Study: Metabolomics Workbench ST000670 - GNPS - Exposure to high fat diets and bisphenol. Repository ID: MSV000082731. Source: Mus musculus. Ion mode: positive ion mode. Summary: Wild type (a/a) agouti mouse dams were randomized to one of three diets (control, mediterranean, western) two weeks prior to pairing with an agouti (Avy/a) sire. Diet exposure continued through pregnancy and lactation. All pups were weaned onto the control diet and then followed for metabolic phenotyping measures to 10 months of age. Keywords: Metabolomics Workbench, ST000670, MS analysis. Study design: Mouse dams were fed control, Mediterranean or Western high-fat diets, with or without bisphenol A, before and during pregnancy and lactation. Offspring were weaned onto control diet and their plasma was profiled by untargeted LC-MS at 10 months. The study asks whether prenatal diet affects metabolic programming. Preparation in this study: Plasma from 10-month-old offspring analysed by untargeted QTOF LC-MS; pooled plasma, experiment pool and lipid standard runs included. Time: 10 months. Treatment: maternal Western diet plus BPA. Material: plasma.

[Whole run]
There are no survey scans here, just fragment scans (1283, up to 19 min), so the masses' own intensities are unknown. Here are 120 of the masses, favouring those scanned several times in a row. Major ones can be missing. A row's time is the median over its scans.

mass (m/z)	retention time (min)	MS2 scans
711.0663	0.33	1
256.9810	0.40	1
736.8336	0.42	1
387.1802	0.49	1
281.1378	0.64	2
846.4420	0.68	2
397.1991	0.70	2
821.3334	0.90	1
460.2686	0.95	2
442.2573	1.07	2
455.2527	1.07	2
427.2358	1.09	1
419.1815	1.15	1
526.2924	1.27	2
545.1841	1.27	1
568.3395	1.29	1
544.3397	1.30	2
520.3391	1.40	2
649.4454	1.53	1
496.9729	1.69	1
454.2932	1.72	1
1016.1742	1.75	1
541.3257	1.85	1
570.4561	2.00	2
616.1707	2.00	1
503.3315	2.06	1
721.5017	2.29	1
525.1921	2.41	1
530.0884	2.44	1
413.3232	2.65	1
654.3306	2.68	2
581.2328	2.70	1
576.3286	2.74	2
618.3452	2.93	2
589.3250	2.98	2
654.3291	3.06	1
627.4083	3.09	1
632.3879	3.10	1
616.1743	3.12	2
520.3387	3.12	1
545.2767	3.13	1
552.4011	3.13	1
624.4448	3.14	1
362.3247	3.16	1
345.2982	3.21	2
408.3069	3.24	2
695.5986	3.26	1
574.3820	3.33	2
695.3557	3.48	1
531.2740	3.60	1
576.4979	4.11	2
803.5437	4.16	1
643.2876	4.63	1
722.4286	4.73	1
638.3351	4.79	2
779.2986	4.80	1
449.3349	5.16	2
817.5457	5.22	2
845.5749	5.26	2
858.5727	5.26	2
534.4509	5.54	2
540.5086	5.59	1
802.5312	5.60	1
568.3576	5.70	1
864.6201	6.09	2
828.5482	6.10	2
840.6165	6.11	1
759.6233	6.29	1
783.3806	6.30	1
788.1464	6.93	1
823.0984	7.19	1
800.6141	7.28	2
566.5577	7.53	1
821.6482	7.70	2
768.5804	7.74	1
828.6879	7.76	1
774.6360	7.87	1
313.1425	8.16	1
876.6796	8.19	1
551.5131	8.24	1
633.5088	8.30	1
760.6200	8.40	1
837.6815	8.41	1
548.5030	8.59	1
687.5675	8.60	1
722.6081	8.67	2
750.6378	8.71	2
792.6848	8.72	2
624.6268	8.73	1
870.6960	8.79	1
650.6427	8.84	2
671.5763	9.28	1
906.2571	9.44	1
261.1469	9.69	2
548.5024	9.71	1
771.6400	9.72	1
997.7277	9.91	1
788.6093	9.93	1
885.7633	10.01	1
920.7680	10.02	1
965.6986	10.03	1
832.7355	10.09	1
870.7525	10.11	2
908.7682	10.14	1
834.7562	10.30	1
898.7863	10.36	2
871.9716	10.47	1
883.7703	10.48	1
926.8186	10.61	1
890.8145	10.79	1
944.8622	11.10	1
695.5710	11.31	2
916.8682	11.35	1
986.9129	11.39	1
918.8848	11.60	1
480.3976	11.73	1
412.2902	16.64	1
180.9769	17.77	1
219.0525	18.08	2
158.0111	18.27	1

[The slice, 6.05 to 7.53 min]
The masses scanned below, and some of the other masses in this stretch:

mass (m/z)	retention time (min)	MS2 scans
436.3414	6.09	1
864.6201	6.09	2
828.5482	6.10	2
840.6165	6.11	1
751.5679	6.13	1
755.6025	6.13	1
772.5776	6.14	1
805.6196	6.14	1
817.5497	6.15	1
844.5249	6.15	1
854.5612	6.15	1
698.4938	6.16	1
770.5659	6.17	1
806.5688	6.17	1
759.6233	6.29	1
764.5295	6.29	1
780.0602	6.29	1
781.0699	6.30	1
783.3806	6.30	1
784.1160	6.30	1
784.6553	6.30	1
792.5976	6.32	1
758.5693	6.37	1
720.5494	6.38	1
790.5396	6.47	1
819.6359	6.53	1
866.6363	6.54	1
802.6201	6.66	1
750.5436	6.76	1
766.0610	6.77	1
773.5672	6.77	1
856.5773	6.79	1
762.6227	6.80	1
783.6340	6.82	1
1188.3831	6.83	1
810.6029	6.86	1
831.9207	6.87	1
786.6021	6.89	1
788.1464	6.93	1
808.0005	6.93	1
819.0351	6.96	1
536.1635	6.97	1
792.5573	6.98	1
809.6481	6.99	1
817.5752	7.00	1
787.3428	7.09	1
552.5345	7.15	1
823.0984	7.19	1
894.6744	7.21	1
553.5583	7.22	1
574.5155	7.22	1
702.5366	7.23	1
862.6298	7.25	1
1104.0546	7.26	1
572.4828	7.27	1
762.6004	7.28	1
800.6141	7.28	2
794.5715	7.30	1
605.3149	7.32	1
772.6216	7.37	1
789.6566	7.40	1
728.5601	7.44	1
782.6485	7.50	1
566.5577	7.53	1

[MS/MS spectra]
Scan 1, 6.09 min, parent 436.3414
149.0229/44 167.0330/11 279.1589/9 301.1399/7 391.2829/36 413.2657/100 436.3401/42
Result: Mass differences fit C2H7N to 391.2829. The ion is C26H46NO4+. This scan alone may not settle the call.

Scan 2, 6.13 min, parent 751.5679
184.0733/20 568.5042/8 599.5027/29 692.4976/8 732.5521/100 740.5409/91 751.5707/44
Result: C41H81N2NaO6P+; most likely C41H81N2O6P as [M+Na]+. No structure assigned. This scan alone may not settle the call.

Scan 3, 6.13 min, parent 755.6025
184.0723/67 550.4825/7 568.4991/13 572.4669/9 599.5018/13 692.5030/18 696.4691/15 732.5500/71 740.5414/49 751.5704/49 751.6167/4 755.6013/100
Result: Tentative composition C43H84N2O6P+.

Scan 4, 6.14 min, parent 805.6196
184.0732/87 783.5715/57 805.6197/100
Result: C47H86N2O6P+; most likely C47H85N2O6P as [M+H]+. No structure assigned. Class: Sphingolipids.

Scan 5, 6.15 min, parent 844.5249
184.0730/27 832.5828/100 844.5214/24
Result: Tentative composition C46H80KNO8P+. Another ion of the same compound would help confirm this. Some main peaks are unassigned, so the spectrum may be mixed.

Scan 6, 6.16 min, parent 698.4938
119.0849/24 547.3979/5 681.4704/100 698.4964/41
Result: Tentative composition C42H68NO7+.
Chance of each structure for C42H64O7 [M+NH4]+:
CCCCCCCCCCCCCCCCCC(=O)OCC(O)C1OC(c2ccc(C)c(C)c2)OC2COC(c3ccc(C)c(C)c3)OC21 (0.14)
something else (0.86)

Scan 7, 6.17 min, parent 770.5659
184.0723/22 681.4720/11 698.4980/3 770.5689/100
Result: Tentative composition C43H81NO8P+.

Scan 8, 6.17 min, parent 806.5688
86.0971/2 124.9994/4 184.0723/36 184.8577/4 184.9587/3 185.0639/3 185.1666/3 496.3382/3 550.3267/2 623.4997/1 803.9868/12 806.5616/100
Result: PC 38:6, C46H80NO8P, [M+H]+; phosphatidylcholine by its class-specific fragments. Only the total of carbons and double bonds is known.

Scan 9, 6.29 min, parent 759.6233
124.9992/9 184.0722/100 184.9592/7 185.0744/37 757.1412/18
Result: Tentatively the lipid SM 37:3;O2 (C42H81N2O6P, [M+NH4]+). What was isolated is the M+1 isotope of that ion.

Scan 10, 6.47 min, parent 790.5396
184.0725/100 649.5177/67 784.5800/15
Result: Mass differences fit C2H8NO4P to 649.5177. Tentative composition C45H77NO8P+. Class: Glycerophospholipids.

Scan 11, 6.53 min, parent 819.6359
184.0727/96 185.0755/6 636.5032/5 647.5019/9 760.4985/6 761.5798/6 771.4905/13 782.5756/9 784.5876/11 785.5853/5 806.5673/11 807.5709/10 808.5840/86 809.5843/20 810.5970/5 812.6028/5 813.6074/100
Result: Tentative composition C48H88N2O6P+.

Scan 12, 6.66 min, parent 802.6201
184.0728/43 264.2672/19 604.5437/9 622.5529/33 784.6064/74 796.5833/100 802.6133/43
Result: Mass differences fit H2O to 784.6064, C6H12O6 to 622.5529.

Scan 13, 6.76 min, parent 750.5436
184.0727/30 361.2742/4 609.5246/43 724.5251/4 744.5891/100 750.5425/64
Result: Mass differences fit C2H8NO4P to 609.5246. The ion is C43H77NO7P+.

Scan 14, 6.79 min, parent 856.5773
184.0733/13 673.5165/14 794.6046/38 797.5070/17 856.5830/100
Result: Tentative composition C48H84NNaO8P+. This scan alone may not settle the call.

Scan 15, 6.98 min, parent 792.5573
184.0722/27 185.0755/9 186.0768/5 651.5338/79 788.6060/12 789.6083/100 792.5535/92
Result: Mass differences fit C2H8NO4P to 651.5338. Tentative composition C45H79NO8P+. This scan alone may not settle the call.

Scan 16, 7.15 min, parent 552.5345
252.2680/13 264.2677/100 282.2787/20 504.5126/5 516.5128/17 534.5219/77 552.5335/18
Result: ceramide; Cer 18:1;O2/17:0; C35H69NO3; [M+H]+. Double-bond positions are not determined.

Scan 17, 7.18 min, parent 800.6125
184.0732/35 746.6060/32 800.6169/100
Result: C45H87NO8P+; most likely C45H86NO8P as [M+H]+. No structure assigned. Class: Glycerophospholipids.

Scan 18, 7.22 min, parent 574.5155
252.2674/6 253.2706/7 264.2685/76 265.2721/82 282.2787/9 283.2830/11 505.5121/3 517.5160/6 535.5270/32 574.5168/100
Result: Comes out with scan 16, and together they fit one molecule, C35H69NO3, as [M+H]+ there and [M+Na]+ here. That would make the ion C35H69NNaO3+.

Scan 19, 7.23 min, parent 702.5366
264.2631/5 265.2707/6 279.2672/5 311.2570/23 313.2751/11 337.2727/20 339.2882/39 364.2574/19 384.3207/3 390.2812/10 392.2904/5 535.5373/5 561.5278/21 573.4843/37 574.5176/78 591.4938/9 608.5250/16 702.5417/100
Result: Tentative formulas, best first: C41H72N3O6+ 0.10.

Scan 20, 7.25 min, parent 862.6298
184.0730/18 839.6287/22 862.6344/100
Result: Tentative composition C50H89NO8P+.

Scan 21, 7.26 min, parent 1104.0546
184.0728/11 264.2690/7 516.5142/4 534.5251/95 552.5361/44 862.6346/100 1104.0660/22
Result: Tentative composition C70H139N2O6+. Some main peaks are unassigned, so the spectrum may be mixed.

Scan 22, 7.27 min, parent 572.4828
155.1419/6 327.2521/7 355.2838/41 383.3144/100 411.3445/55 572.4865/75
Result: C33H66NO6+; most likely C33H62O6 as [M+NH4]+. No structure assigned.

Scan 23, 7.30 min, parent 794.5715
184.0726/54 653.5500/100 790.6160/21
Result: Mass differences fit C2H8NO4P to 653.5500. Tentative composition C45H81NO8P+. Class: Glycerophospholipids.

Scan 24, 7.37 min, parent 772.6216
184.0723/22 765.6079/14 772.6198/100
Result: C44H87NO7P+; most likely C44H86NO7P as [M+H]+. No structure assigned. Class: Glycerophospholipids.

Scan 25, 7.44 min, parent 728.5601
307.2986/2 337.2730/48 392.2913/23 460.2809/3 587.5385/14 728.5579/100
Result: Mass differences fit C2H8NO4P to 587.5385. Tentatively the lipid PE O-36:3 (C41H78NO7P, [M+H]+).

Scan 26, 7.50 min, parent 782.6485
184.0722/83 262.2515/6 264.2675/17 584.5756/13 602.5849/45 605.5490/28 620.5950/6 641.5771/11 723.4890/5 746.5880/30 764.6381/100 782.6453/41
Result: Mass differences fit H2O to 764.6381, C6H12O6 to 602.5849.

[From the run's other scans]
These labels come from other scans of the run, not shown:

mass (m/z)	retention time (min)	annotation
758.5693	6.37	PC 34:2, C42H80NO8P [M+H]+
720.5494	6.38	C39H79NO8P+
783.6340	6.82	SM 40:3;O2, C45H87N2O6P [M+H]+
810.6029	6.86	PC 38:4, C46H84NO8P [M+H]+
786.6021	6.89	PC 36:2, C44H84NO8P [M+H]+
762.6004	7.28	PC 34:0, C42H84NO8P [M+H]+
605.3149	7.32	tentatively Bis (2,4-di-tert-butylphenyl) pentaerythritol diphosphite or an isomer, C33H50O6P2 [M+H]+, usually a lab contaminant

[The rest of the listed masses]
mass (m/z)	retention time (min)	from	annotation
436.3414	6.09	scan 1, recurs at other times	probably C26H46NO4+ (perhaps background, or a peak's tail)
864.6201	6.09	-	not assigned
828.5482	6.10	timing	probably [M+Na]+ of the molecule that gives 806.5688 (PC 38:6)
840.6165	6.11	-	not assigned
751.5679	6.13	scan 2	probably C41H81N2O6P [M+Na]+
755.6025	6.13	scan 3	tentatively C43H84N2O6P+
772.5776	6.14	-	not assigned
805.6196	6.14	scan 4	probably C47H85N2O6P [M+H]+
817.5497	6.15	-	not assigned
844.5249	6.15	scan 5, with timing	probably [M+K]+ of the molecule that gives 806.5688 (PC 38:6)
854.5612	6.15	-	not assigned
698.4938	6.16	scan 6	tentatively C42H68NO7+
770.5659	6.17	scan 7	tentatively C43H81NO8P+
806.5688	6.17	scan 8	PC 38:6, C46H80NO8P [M+H]+
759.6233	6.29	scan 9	perhaps an isotope peak of C42H85N3O6P+
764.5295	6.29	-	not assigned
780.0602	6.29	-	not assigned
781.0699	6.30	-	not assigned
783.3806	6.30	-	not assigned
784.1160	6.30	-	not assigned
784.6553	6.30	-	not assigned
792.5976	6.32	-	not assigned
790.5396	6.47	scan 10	tentatively C45H77NO8P+
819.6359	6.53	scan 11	tentatively C48H88N2O6P+
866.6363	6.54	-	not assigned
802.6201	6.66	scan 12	not assigned
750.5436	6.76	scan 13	probably C43H77NO7P+
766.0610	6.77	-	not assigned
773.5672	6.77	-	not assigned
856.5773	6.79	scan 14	tentatively C48H84NNaO8P+
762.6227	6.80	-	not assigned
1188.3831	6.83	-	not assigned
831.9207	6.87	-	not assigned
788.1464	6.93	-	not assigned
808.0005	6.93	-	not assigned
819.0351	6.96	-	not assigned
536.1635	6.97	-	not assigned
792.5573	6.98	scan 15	tentatively C45H79NO8P+
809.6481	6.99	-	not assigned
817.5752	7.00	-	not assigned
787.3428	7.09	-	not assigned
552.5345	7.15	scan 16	Cer 18:1;O2/17:0, C35H69NO3 [M+H]+
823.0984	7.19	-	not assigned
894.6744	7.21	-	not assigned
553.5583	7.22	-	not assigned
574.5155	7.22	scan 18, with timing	probably [M+Na]+ of the molecule that gives 552.5345 (Cer 18:1;O2/17:0)
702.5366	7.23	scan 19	not assigned
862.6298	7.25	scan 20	tentatively C50H89NO8P+
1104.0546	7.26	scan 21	tentatively C70H139N2O6+ (the spectrum may be mixed)
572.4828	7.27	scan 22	probably C33H62O6 [M+NH4]+
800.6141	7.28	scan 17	probably C45H86NO8P [M+H]+
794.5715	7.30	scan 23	tentatively C45H81NO8P+
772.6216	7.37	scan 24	probably C44H86NO7P [M+H]+
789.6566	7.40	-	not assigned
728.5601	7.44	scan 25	tentatively PE O-36:3, C41H78NO7P [M+H]+
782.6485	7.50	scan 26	not assigned
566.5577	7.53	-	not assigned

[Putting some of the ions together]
- At 6.17 min, 3 masses probably come from one molecule, PC 38:6 (C46H80NO8P): 806.5688 [M+H]+, 828.5482 [M+Na]+ and 844.5249 [M+K]+.
- At 7.15 min, 2 masses probably come from one molecule, Cer 18:1;O2/17:0 (C35H69NO3): 552.5345 [M+H]+ and 574.5155 [M+Na]+.